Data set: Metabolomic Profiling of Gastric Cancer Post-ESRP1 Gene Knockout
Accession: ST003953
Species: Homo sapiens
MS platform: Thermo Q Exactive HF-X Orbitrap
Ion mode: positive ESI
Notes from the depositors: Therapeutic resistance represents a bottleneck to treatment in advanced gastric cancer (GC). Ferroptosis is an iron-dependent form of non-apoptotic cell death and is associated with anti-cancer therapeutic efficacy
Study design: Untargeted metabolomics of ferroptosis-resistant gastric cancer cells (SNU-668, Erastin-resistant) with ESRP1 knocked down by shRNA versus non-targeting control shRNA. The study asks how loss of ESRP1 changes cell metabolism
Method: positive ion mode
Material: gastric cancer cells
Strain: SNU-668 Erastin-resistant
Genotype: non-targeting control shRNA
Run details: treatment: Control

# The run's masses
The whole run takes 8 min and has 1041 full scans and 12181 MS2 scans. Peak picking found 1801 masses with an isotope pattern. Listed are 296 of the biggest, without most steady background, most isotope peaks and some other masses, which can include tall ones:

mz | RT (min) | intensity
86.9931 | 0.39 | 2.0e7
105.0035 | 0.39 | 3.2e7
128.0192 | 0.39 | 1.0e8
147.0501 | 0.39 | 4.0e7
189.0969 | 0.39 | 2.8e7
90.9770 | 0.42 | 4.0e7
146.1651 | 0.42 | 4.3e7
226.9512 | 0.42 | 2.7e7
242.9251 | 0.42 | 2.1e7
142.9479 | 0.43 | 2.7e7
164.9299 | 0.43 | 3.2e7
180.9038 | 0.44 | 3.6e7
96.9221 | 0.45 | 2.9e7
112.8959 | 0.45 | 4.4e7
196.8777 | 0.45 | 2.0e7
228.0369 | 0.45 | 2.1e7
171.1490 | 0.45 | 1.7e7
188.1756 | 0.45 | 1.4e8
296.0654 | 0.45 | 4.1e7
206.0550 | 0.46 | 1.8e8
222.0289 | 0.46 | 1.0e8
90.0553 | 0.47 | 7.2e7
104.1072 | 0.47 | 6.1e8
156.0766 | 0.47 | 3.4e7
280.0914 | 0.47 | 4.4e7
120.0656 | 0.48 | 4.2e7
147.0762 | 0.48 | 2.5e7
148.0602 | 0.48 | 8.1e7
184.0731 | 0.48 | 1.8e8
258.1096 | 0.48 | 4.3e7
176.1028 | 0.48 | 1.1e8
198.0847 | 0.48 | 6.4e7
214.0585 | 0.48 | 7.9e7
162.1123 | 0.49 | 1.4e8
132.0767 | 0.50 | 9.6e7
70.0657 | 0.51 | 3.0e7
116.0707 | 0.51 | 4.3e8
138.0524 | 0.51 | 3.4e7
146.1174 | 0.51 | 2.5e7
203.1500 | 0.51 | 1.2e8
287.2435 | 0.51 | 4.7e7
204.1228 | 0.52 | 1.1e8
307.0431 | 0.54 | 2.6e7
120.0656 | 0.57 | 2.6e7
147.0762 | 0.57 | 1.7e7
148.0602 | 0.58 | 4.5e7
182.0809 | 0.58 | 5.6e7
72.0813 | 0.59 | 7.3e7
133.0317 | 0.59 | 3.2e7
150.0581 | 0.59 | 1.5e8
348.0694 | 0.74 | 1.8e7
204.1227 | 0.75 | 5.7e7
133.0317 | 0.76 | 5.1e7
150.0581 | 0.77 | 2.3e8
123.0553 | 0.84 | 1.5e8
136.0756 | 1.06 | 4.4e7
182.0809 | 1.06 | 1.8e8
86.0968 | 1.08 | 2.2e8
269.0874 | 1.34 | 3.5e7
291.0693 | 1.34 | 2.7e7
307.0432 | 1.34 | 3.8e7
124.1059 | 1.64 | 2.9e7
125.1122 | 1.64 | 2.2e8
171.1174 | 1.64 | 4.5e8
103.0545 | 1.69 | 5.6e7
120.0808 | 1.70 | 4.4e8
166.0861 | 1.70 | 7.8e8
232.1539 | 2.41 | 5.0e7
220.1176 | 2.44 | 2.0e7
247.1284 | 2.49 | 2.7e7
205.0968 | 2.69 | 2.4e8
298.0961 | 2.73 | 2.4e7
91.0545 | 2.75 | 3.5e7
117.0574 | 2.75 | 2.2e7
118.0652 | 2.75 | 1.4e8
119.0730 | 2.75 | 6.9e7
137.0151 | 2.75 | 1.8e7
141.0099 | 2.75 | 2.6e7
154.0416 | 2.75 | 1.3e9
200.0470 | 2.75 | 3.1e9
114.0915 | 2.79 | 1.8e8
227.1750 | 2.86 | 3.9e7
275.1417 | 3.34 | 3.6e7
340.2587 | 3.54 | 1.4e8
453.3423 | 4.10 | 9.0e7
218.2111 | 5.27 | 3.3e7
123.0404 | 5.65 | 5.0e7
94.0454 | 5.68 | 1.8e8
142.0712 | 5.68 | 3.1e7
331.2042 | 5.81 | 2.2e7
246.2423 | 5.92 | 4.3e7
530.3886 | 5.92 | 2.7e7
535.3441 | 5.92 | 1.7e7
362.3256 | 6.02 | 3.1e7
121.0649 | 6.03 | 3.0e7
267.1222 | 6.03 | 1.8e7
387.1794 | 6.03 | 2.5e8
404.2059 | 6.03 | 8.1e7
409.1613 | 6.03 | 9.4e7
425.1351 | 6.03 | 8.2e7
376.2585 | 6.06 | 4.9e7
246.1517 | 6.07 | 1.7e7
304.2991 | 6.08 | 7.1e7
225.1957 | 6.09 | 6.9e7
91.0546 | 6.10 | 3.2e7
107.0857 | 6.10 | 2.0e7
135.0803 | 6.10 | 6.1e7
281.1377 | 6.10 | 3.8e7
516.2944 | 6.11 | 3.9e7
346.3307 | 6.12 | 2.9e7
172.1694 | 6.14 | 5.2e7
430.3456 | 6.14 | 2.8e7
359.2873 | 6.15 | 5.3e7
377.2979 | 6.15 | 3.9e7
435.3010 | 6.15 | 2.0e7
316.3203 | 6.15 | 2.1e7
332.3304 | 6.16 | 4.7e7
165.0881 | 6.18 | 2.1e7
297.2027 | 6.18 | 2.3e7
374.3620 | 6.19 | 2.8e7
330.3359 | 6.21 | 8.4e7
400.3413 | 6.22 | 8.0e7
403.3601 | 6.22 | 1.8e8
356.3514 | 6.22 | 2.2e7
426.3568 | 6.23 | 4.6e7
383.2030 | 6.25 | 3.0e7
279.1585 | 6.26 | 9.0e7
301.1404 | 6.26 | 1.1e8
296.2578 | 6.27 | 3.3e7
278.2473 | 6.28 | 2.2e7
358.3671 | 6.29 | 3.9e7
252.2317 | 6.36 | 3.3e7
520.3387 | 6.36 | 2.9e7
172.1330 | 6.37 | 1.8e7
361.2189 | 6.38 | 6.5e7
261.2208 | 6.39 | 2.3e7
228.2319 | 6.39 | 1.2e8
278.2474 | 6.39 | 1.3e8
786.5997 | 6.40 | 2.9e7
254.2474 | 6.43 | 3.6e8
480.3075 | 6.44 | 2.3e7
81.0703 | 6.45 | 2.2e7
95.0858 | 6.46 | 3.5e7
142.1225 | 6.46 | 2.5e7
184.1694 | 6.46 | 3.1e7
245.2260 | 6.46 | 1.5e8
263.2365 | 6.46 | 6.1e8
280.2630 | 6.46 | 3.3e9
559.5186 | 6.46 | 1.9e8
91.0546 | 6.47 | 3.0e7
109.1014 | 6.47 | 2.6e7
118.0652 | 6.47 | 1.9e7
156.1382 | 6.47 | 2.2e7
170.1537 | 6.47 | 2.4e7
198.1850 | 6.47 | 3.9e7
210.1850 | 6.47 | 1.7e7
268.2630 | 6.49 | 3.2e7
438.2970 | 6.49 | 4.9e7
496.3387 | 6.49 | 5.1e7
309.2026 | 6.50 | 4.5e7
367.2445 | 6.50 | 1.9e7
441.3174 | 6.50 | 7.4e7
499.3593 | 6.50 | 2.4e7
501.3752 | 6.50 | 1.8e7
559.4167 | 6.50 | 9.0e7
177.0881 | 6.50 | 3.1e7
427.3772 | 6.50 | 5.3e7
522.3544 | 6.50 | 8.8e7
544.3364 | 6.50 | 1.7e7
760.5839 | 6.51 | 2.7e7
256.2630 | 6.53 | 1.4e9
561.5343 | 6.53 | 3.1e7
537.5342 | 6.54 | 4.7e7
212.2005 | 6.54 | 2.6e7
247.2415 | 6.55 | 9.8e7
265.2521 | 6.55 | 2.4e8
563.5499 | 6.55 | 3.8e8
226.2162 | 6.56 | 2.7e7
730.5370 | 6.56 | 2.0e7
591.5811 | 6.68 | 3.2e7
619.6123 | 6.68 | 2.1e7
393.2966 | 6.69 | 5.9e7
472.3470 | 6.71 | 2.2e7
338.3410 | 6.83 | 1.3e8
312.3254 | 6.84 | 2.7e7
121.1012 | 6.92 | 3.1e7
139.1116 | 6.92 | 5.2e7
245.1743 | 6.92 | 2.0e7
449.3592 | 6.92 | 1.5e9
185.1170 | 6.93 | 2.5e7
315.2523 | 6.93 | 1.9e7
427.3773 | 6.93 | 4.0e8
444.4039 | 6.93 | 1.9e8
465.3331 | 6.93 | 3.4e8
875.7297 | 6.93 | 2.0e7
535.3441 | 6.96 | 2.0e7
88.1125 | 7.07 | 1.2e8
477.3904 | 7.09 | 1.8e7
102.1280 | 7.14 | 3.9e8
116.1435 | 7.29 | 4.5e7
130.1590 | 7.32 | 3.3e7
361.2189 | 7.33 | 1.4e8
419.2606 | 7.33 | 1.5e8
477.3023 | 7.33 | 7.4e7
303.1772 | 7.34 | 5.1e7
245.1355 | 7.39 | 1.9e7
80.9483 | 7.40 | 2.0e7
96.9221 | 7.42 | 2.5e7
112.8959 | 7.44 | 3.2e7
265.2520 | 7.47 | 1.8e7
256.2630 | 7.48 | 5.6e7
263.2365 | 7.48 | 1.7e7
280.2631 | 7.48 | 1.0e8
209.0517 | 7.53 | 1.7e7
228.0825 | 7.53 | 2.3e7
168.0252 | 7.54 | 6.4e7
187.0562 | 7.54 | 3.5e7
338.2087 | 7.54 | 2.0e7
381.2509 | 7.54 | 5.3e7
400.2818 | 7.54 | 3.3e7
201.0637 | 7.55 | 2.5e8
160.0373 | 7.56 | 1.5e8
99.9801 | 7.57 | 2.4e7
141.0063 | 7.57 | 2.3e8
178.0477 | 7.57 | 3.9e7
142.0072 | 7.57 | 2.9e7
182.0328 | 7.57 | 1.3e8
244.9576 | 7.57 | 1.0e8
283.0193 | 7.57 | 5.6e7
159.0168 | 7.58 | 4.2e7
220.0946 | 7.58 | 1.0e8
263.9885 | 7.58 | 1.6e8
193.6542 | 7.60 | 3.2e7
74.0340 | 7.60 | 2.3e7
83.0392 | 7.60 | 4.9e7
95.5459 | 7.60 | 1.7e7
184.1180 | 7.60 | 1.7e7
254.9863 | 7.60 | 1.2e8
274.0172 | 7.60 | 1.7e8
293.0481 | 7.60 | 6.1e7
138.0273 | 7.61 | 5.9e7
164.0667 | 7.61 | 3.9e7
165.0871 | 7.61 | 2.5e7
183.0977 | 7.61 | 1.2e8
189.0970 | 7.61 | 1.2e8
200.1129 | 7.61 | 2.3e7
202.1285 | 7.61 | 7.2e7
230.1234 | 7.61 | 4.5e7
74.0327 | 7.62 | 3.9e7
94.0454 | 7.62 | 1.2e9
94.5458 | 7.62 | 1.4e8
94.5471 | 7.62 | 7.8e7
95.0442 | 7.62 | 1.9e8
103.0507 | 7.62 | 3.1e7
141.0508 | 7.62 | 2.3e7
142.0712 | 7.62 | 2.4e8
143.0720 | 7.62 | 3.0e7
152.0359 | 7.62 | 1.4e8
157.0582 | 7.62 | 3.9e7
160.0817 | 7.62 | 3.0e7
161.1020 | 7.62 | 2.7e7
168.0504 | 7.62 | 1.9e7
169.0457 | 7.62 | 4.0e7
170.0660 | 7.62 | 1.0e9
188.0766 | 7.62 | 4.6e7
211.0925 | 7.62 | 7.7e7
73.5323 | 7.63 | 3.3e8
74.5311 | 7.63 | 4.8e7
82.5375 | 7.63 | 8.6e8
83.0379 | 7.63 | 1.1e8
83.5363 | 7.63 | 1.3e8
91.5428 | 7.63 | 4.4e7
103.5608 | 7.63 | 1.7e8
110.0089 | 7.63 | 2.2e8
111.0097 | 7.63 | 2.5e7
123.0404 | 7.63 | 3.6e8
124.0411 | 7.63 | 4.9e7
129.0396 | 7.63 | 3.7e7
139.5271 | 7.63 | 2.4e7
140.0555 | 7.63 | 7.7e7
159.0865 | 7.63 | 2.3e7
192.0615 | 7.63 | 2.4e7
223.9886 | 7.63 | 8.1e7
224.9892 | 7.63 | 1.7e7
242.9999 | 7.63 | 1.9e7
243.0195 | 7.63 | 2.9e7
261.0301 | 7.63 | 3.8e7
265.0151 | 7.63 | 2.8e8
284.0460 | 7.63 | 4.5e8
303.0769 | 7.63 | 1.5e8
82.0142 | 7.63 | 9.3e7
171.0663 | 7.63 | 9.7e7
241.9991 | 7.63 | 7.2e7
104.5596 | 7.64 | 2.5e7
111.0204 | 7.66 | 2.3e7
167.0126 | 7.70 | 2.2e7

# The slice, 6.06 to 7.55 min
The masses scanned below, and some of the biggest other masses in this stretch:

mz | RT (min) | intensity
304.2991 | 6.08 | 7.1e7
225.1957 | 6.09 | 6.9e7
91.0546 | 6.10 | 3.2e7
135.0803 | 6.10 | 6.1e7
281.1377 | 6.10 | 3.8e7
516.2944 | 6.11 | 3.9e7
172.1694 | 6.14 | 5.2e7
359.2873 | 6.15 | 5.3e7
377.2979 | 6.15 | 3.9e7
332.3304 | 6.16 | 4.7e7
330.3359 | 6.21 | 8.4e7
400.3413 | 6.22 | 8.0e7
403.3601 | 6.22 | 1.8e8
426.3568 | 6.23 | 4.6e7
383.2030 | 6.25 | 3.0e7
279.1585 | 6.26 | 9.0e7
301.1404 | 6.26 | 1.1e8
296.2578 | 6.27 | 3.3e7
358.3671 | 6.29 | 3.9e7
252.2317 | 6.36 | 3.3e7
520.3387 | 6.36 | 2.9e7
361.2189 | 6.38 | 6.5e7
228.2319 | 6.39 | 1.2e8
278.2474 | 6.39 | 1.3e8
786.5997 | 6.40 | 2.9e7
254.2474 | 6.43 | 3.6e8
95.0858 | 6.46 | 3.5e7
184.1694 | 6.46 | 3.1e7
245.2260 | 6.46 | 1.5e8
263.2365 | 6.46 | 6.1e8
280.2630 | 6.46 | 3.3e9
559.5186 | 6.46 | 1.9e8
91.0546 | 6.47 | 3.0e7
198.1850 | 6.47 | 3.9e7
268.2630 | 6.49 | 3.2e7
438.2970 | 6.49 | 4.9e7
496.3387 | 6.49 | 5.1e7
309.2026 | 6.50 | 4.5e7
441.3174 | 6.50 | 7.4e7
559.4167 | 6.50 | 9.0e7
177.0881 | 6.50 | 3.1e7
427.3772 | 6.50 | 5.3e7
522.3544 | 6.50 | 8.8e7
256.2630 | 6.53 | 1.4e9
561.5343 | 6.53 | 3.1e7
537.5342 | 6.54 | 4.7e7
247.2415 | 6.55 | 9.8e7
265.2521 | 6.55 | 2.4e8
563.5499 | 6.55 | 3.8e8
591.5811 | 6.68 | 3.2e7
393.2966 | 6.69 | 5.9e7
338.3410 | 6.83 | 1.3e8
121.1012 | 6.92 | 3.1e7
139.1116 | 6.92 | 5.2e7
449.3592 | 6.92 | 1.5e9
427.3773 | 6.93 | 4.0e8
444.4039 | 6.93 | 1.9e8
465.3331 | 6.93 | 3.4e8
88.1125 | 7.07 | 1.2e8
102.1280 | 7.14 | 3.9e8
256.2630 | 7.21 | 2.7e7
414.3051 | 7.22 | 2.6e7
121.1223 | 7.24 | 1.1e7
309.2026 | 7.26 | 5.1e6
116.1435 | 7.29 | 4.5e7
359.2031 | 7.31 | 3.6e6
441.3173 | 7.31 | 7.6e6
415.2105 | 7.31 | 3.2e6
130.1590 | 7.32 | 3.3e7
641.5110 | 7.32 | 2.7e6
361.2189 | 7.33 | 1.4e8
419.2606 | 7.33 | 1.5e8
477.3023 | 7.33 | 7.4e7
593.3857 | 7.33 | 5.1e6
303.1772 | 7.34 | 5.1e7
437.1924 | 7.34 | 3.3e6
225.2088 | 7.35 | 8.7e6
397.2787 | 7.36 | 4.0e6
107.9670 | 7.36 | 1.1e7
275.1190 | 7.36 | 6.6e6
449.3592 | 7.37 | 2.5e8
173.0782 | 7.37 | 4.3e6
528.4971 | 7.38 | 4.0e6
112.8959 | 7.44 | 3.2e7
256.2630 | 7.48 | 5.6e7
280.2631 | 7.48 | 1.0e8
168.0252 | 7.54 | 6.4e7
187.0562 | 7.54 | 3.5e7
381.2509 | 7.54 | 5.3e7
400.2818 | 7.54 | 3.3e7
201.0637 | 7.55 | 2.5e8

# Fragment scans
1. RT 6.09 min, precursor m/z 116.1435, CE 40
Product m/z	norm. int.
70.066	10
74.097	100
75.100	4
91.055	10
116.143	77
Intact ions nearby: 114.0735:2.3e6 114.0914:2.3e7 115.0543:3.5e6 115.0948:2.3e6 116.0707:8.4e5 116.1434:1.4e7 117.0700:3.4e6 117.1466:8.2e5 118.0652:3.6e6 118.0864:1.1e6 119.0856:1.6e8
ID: Ion C7H18N+, likely [M+H]+ of C7H17N; structure open. Class: Organonitrogen compounds.
Ranked candidates for C7H17N [M+H]+:
Butylisopropylamine, CCCCNC(C)C: 0.17
methanidyl(dipropyl)azanium, [CH2-][NH+](CCC)CCC: 0.03
other: 0.80
Peak formulas, by exact mass:
116.143 C7H18N+ (precursor)
74.097 C4H12N+ (loss of C3H6)

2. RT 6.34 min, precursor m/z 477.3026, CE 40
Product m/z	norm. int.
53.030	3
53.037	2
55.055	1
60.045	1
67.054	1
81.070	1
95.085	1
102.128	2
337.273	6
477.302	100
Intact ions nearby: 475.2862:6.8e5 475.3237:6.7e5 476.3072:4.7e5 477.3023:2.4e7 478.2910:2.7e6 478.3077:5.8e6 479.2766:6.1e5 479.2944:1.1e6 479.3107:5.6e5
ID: Ion C22H46NaO9+, likely [M+Na]+ of C22H46O9; structure open. Another ion of the same compound would help confirm this.
Peak formulas, by exact mass:
477.302 C22H46NaO9+ (precursor)
337.273 C21H37O3+
95.085 C7H11+
81.070 C6H9+
67.054 C5H7+
55.055 C4H7+

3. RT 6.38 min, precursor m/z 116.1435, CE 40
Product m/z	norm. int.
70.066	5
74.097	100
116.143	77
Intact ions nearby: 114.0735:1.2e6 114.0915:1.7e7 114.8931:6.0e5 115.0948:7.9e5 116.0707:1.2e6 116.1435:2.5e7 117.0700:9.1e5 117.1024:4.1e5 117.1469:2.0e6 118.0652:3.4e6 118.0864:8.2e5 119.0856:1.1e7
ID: Ion C7H18N+, likely [M+H]+ of C7H17N; structure open. Class: Organonitrogen compounds.
Ranked candidates for C7H17N [M+H]+:
Butylisopropylamine, CCCCNC(C)C: 0.17
methanidyl(dipropyl)azanium, [CH2-][NH+](CCC)CCC: 0.03
other: 0.80
Peak formulas, by exact mass:
116.143 C7H18N+ (precursor)
74.097 C4H12N+ (loss of C3H6)

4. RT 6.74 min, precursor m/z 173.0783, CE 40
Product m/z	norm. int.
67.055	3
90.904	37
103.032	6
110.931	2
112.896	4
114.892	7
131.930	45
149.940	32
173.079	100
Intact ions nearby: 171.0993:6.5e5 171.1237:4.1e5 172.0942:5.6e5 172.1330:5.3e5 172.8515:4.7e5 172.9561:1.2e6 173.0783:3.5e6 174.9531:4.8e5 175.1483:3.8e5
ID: Reads as inorganic or metal-containing ion.

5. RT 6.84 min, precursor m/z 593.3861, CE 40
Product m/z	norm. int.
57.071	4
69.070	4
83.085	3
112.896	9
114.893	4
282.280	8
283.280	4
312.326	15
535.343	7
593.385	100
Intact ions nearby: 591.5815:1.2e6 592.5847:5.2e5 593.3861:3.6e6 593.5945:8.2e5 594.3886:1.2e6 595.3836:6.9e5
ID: By mass alone: 69.070 C5H9+. No confident formula. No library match.

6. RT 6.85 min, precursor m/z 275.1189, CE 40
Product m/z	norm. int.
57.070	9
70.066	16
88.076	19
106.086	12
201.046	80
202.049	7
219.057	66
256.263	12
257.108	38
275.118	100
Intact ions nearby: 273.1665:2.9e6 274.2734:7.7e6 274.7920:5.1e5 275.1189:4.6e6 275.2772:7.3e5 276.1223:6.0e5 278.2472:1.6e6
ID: Losses from the precursor: H2O to 257.108, C4H8 to 219.057. By mass alone: 106.086 C4H12NO2+, 88.076 C4H10NO+, 70.066 C4H8N+, 57.070 C4H9+. Often a marker: 70.066 (proline immonium); isomers are possible. No confident formula. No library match.

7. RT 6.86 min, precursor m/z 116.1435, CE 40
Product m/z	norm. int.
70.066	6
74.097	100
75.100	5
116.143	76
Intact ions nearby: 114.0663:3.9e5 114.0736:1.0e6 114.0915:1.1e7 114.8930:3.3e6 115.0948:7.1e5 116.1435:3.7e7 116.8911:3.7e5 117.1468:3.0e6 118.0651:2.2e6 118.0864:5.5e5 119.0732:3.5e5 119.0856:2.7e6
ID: Ion C7H18N+, likely [M+H]+ of C7H17N; structure open. Class: Organonitrogen compounds.
Ranked candidates for C7H17N [M+H]+:
Butylisopropylamine, CCCCNC(C)C: 0.17
methanidyl(dipropyl)azanium, [CH2-][NH+](CCC)CCC: 0.03
other: 0.80
Peak formulas, by exact mass:
116.143 C7H18N+ (precursor)
74.097 C4H12N+ (loss of C3H6)

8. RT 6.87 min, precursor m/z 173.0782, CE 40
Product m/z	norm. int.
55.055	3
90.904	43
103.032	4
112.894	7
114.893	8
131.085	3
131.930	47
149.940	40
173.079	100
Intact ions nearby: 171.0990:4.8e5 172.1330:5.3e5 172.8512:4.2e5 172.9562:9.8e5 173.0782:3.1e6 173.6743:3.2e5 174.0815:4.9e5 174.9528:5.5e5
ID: Reads as inorganic or metal-containing ion.

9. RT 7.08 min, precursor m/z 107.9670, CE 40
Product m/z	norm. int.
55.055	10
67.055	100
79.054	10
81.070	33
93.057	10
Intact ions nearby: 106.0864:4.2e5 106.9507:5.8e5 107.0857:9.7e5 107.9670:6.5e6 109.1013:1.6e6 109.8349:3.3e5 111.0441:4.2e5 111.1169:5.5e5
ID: No confident formula. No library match.

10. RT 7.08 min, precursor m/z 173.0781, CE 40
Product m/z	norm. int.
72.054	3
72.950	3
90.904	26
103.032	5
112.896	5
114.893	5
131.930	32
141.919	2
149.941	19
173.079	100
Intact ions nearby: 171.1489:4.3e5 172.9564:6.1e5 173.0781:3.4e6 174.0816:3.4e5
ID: Reads as inorganic or metal-containing ion.

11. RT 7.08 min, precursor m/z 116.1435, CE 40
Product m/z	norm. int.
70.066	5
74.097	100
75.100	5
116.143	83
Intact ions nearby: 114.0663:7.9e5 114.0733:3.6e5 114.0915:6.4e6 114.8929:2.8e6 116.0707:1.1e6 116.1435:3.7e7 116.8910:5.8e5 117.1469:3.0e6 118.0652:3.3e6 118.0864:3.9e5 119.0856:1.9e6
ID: Ion C7H18N+, likely [M+H]+ of C7H17N; structure open. Class: Organonitrogen compounds.
Ranked candidates for C7H17N [M+H]+:
Butylisopropylamine, CCCCNC(C)C: 0.17
methanidyl(dipropyl)azanium, [CH2-][NH+](CCC)CCC: 0.03
other: 0.80
Peak formulas, by exact mass:
116.143 C7H18N+ (precursor)
74.097 C4H12N+ (loss of C3H6)

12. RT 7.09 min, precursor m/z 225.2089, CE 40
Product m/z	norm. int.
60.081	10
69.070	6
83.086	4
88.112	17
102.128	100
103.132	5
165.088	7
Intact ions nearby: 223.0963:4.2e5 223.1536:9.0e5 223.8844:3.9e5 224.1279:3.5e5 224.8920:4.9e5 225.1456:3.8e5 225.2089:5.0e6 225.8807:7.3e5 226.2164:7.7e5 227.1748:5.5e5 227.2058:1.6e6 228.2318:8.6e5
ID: By mass alone: 102.128 C6H16N+, 88.112 C5H14N+, 60.081 C3H10N+. No confident formula. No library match.

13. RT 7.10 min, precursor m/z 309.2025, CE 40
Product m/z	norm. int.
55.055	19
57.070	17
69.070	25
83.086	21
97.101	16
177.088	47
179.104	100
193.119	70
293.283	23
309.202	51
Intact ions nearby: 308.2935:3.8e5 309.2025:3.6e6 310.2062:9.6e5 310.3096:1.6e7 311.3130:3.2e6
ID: Best ion formula, uncertain: C16H30NaO4+. This spectrum alone may not be enough to confirm it.
Peak formulas, by exact mass:
309.202 C16H30NaO4+ (precursor)
193.119 C10H18NaO2+
179.104 C9H16NaO2+
177.088 C9H14NaO2+
97.101 C7H13+
83.086 C6H11+
69.070 C5H9+
57.070 C4H9+
55.055 C4H7+

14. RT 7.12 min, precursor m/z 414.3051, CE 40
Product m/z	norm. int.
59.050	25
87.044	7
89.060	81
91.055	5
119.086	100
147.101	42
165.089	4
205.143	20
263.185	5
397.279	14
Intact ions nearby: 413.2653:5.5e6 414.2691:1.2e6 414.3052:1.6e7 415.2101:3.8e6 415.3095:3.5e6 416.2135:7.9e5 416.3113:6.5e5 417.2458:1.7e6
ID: Ion C19H44NO8+, likely [M+NH4]+ of C19H40O8; structure open.
Peak formulas, by exact mass:
397.279 C19H41O8+ (loss of NH3)
205.143 C10H21O4+
147.101 C7H15O3+
119.086 C9H11+
91.055 C7H7+
89.060 C4H9O2+
87.044 C4H7O2+
59.050 C3H7O+

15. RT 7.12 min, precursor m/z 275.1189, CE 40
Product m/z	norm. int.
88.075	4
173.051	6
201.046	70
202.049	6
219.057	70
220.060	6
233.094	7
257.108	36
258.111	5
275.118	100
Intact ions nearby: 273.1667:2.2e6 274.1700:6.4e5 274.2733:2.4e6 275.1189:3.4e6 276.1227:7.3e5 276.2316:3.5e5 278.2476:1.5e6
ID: Losses from the precursor: H2O to 257.108, C4H8 to 219.057. Tentative formulas, best first: C16H20O2P+ 0.96. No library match.

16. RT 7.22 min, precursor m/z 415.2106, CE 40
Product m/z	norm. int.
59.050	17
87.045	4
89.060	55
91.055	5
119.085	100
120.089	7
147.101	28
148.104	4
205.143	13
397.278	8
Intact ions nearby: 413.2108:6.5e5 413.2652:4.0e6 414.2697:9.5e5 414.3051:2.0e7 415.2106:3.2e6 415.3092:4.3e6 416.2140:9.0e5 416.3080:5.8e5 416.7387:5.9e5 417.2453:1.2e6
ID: Composition C24H31O6+; not identified further.
Peak formulas, by exact mass:
205.143 C10H21O4+
147.101 C7H15O3+
119.085 C9H11+
91.055 C7H7+
87.045 C4H7O2+
59.050 C3H7O+

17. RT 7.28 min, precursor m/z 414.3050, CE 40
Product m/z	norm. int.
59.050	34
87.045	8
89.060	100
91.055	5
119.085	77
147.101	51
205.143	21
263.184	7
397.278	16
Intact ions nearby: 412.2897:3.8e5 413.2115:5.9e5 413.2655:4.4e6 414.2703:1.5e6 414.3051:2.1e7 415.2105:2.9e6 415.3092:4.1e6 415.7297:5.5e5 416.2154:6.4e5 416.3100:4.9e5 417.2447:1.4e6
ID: Ion C19H44NO8+, likely [M+NH4]+ of C19H40O8; structure open.
Peak formulas, by exact mass:
205.143 C10H21O4+
147.101 C7H15O3+
119.085 C9H11+
91.055 C7H7+
89.060 C4H9O2+
87.045 C4H7O2+
59.050 C3H7O+

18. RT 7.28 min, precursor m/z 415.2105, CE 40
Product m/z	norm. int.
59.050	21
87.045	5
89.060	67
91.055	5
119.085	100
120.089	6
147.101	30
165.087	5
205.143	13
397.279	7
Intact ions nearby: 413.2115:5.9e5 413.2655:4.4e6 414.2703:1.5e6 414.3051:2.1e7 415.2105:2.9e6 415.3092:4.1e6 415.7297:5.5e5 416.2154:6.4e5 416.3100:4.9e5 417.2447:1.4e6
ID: Best ion formula, uncertain: C24H31O6+. The spectrum may be mixed.
Peak formulas, by exact mass:
205.143 C10H21O4+
147.101 C7H15O3+
119.085 C9H11+
91.055 C7H7+
87.045 C4H7O2+
59.050 C3H7O+

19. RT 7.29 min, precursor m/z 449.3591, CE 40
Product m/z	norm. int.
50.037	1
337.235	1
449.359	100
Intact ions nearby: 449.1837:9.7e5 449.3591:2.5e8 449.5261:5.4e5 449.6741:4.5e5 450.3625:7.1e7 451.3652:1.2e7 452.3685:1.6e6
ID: Ion C26H50NaO4+, likely [M+Na]+ of C26H50O4; structure open.
Ranked candidates for C26H50O4 [M+Na]+:
bis (2ethylhexyl) sebacate, CCCCC(CC)COC(=O)CCCCCCCCC(=O)OCC(CC)CCCC: 0.16
Dioctyl sebacate, CCCCCCCCOC(=O)CCCCCCCCC(=O)OCCCCCCCC: 0.12
bis(6-methylheptyl) decanedioate, CC(C)CCCCCOC(=O)CCCCCCCCC(=O)OCCCCCC(C)C: 0.07
other: 0.65
Peak formulas, by exact mass:
449.359 C26H50NaO4+ (precursor)
337.235 C18H34NaO4+

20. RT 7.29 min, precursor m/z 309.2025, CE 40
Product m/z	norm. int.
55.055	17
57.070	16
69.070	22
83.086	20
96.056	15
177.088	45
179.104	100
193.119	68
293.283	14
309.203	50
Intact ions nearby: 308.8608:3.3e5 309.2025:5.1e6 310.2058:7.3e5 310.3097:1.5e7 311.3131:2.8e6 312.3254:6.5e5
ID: Best ion formula, uncertain: C16H30NaO4+. This spectrum alone may not be enough to confirm it.
Peak formulas, by exact mass:
309.203 C16H30NaO4+ (precursor)
193.119 C10H18NaO2+
179.104 C9H16NaO2+
177.088 C9H14NaO2+
83.086 C6H11+
69.070 C5H9+
57.070 C4H9+
55.055 C4H7+

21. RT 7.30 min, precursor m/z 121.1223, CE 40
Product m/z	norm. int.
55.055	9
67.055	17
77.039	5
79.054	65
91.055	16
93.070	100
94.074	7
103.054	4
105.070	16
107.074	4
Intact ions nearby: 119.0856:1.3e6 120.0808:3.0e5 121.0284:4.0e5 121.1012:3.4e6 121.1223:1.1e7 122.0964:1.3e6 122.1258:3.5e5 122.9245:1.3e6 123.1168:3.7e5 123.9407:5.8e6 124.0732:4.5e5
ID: No confident formula. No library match.

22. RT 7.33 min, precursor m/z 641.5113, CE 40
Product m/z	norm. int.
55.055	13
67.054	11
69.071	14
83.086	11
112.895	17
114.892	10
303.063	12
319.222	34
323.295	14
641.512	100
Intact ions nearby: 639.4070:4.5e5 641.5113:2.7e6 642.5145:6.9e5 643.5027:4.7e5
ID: By mass alone: 83.086 C6H11+, 67.054 C5H7+, 55.055 C4H7+. No confident formula. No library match.

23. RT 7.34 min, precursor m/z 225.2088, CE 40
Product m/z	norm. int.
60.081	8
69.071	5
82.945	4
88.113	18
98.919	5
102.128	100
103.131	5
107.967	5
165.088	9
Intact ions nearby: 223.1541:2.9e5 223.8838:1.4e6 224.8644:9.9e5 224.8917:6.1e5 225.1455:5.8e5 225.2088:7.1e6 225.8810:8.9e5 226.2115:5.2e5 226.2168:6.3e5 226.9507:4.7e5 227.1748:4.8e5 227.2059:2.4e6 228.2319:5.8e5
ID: By mass alone: 102.128 C6H16N+, 88.113 C5H14N+, 60.081 C3H10N+. No confident formula. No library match.

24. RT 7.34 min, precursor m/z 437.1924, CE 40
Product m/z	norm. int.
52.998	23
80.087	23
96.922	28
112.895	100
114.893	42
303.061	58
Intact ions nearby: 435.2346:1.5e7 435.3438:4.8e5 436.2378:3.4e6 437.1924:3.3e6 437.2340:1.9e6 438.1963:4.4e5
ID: Composition C24H30NaO6+; not identified further. Another ion of the same compound would help confirm this.

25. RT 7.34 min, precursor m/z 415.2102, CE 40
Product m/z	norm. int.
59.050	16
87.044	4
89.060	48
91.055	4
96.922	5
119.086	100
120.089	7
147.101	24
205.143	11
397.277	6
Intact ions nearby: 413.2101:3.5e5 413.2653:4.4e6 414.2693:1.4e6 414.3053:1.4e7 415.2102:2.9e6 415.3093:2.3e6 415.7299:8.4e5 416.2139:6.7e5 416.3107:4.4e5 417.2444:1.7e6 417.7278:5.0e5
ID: Best ion formula, uncertain: C24H31O6+. The spectrum may be mixed.
Peak formulas, by exact mass:
205.143 C10H21O4+
147.101 C7H15O3+
119.086 C9H11+
91.055 C7H7+
87.044 C4H7O2+
59.050 C3H7O+

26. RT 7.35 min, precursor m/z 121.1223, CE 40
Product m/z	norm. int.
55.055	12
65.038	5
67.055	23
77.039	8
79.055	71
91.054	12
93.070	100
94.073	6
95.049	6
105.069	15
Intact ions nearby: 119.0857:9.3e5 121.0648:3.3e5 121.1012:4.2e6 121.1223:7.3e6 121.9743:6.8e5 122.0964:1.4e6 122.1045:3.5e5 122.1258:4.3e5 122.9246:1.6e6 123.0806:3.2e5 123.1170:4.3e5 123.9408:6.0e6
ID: No confident formula. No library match.

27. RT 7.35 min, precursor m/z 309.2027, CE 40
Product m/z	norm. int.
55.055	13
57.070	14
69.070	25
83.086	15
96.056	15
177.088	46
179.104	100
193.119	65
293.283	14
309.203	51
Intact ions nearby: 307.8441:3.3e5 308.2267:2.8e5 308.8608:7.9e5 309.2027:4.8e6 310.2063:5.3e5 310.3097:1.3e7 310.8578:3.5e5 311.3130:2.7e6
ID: Best ion formula, uncertain: C16H30NaO4+. This spectrum alone may not be enough to confirm it.
Peak formulas, by exact mass:
309.203 C16H30NaO4+ (precursor)
193.119 C10H18NaO2+
179.104 C9H16NaO2+
177.088 C9H14NaO2+
83.086 C6H11+
69.070 C5H9+
57.070 C4H9+
55.055 C4H7+

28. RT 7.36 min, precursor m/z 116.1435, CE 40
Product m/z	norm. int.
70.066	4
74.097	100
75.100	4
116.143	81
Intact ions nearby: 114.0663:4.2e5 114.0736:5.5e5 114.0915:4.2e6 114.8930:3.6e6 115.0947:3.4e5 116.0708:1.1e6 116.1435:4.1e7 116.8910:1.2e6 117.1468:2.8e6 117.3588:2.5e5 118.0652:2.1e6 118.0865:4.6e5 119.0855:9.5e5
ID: Ion C7H18N+, likely [M+H]+ of C7H17N; structure open.
Ranked candidates for C7H17N [M+H]+:
Butylisopropylamine, CCCCNC(C)C: 0.17
methanidyl(dipropyl)azanium, [CH2-][NH+](CCC)CCC: 0.03
other: 0.80
Peak formulas, by exact mass:
116.143 C7H18N+ (precursor)
74.097 C4H12N+ (loss of C3H6)

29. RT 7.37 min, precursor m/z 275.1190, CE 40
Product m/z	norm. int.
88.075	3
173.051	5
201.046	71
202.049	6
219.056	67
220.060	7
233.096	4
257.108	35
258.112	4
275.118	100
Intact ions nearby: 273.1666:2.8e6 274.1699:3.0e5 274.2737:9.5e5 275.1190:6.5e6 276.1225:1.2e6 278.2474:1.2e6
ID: Losses from the precursor: H2O to 257.108, C4H8 to 219.056. No confident formula. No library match.

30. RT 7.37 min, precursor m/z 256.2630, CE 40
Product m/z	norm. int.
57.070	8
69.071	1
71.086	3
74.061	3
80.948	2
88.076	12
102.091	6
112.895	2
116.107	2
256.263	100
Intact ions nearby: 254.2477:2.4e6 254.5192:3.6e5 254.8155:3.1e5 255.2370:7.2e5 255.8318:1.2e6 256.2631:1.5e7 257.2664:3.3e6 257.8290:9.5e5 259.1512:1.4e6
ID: [M+H]+ of C16H33NO; probably Palmitamide, CCCCCCCCCCCCCCCC(N)=O or a near isomer. Class: Fatty Acyls.
Peak formulas, by exact mass:
256.263 C16H34NO+ (precursor)
116.107 C6H14NO+
102.091 C5H12NO+
88.076 C4H10NO+
74.061 C3H8NO+
71.086 C5H11+
69.071 C5H9+
57.070 C4H9+

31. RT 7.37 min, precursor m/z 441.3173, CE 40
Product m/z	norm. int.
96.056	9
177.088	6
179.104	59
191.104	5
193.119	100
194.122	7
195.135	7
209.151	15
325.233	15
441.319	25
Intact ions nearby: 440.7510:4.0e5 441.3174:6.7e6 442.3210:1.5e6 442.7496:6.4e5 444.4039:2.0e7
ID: By mass alone: 96.056 C4H6N3+. Tentative formulas, best first: C21H41N6O4+ 0.11. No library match.

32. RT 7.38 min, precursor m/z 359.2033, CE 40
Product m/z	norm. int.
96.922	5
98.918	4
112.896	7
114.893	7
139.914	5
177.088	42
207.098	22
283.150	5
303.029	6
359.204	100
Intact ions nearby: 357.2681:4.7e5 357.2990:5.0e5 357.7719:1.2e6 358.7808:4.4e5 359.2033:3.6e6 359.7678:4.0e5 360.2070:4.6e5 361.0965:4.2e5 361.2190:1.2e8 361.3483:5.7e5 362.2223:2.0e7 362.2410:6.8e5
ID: Best ion formula, uncertain: C14H27N6O5+.
Peak formulas, by exact mass:
359.204 C14H27N6O5+ (precursor)
207.098 C7H15N2O5+
177.088 C7H9N6+

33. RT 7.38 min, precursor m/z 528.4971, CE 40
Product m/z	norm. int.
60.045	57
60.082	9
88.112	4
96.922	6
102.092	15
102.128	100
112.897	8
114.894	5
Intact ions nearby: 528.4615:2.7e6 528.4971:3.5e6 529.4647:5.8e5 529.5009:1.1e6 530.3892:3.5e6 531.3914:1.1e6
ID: By mass alone: 102.128 C6H16N+, 102.092 C5H12NO+, 60.045 C2H6NO+. Tentative formulas, best first: C32H66NO4+ 0.87. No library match.

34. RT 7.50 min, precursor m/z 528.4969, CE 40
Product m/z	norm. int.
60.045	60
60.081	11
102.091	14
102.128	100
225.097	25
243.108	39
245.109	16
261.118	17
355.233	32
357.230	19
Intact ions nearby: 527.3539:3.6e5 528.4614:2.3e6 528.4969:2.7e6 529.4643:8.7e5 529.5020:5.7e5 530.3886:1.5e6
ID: By mass alone: 102.128 C6H16N+, 102.091 C5H12NO+, 60.081 C3H10N+, 60.045 C2H6NO+. No confident formula. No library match.

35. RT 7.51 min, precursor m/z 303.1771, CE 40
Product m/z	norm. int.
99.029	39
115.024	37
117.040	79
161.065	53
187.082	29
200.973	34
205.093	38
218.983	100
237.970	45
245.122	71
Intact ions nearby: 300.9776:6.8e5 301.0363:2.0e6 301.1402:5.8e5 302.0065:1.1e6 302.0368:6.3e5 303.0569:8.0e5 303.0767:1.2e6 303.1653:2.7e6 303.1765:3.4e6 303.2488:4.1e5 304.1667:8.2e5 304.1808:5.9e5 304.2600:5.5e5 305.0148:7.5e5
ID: No confident formula. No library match. The spectrum may be mixed.

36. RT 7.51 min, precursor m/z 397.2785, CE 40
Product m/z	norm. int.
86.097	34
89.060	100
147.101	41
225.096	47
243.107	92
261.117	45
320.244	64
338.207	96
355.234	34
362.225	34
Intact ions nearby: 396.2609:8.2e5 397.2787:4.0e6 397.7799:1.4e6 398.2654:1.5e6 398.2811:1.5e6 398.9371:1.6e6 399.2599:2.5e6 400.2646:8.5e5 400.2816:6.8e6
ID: Losses from the precursor: C3H9N to 338.207. By mass alone: 89.060 C4H9O2+, 86.097 C5H12N+. Often a marker: 89.060 (polyethylene glycol unit), 86.097 (leucine or isoleucine immonium); isomers are possible. No confident formula. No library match.

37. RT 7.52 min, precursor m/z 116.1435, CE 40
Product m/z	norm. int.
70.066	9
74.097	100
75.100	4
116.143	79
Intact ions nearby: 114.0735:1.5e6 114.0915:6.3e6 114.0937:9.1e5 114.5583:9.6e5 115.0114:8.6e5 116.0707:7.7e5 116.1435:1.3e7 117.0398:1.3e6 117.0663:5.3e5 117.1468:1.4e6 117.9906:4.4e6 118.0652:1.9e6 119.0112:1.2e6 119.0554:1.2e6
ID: Ion C7H18N+, likely [M+H]+ of C7H17N; structure open.
Ranked candidates for C7H17N [M+H]+:
Butylisopropylamine, CCCCNC(C)C: 0.17
methanidyl(dipropyl)azanium, [CH2-][NH+](CCC)CCC: 0.03
other: 0.80
Peak formulas, by exact mass:
116.143 C7H18N+ (precursor)
74.097 C4H12N+ (loss of C3H6)

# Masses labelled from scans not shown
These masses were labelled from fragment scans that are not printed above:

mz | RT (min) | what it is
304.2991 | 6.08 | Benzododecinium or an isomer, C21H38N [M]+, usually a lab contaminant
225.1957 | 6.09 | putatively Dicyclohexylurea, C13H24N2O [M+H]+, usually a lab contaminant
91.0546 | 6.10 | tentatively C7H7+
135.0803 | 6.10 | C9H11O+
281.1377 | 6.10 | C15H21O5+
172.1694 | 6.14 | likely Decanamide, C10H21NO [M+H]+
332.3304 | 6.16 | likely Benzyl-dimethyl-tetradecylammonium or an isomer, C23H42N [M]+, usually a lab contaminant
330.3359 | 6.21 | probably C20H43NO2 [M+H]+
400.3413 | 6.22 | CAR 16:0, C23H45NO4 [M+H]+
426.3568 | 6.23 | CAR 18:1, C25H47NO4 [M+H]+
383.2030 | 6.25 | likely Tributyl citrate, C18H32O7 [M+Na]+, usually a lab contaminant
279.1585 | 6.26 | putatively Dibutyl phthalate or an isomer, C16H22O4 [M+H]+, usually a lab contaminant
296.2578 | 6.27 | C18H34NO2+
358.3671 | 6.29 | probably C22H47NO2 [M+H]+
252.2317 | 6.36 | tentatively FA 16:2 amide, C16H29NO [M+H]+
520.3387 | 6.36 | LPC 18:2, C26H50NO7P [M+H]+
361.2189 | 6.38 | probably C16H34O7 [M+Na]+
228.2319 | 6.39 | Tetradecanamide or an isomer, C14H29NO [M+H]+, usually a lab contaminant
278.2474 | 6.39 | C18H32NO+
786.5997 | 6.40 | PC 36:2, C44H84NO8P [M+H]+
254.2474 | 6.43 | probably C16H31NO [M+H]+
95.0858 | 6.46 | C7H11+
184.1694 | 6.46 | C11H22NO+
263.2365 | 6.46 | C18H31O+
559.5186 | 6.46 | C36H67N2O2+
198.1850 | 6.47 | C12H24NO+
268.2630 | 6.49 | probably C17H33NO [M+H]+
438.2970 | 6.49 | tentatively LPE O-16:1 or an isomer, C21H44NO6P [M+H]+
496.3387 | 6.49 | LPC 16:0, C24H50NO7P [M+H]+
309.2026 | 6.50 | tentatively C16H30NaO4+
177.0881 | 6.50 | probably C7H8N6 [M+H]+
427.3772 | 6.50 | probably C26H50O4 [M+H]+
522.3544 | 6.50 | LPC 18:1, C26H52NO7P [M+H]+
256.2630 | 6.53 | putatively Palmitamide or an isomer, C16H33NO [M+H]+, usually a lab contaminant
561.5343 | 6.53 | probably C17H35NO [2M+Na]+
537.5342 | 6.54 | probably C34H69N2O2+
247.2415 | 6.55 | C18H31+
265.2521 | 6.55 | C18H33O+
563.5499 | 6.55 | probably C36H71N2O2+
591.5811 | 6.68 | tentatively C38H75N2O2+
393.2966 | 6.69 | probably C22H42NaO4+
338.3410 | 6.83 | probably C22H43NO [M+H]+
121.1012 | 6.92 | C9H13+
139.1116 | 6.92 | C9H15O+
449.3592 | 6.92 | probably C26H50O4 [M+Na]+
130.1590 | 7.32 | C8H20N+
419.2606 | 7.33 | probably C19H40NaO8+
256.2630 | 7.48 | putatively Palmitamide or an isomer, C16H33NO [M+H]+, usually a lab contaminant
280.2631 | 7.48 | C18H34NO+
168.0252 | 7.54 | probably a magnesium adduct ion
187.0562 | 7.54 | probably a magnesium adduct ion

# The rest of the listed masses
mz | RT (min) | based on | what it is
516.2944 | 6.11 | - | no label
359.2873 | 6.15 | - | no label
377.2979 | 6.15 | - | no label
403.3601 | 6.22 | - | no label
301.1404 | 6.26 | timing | probably [M+Na]+ of the molecule that gives 279.1585 (putatively Dibutyl phthalate or an isomer), usually a lab contaminant
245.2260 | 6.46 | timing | probably [M+H-H2O]+ of the molecule that gives 263.2365 (C18H30O)
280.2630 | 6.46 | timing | probably [M+NH4]+ of the molecule that gives 263.2365 (C18H30O)
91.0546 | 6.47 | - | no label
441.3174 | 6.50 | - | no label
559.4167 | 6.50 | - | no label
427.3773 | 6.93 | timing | probably [M+H]+ of the molecule that gives 449.3592 (C26H50O4)
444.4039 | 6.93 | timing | probably [M+NH4]+ of the molecule that gives 449.3592 (C26H50O4)
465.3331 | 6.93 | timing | probably [M+K]+ of the molecule that gives 449.3592 (C26H50O4)
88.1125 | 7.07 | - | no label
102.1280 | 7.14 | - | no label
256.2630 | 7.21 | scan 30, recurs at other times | likely Palmitamide or an isomer, C16H33NO [M+H]+, usually a lab contaminant (perhaps background, or a peak's tail)
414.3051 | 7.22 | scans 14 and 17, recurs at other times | probably C19H40O8 [M+NH4]+ (perhaps background, or a peak's tail)
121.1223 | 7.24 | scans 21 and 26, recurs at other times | no label (perhaps background, or a peak's tail)
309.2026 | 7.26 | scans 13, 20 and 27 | tentatively C16H30NaO4+
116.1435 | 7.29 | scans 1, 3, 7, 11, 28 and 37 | probably C7H17N [M+H]+
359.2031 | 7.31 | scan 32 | tentatively C14H27N6O5+
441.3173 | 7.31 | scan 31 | no label
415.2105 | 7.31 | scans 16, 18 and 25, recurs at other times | C24H31O6+ (perhaps background, or a peak's tail)
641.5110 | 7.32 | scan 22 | no label
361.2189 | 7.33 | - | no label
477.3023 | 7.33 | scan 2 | probably C22H46O9 [M+Na]+
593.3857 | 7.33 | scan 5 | no label
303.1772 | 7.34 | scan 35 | no label
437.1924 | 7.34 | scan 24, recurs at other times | probably C24H30NaO6+ (perhaps background, or a peak's tail)
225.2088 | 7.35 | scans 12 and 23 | no label
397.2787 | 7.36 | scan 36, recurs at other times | no label (perhaps background, or a peak's tail)
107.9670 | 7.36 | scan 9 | no label
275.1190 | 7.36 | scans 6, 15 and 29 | no label
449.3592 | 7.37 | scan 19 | probably C26H50O4 [M+Na]+
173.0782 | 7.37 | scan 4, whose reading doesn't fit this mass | no label
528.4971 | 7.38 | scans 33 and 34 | no label
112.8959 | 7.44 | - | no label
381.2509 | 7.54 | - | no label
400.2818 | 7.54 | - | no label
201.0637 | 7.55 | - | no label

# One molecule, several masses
- At 6.26 min, 2 masses probably come from one molecule, putatively Dibutyl phthalate or an isomer (C16H22O4), usually a lab contaminant: 279.1585 [M+H]+ and 301.1404 [M+Na]+.
- At 6.46 min, 3 masses probably come from one molecule, C18H30O: 263.2365 [M+H]+, 280.2630 [M+NH4]+ and 245.2260 [M+H-H2O]+.
- At 6.92 min, 4 masses probably come from one molecule, C26H50O4: 449.3592 [M+Na]+, 427.3773 [M+H]+, 444.4039 [M+NH4]+ and 465.3331 [M+K]+.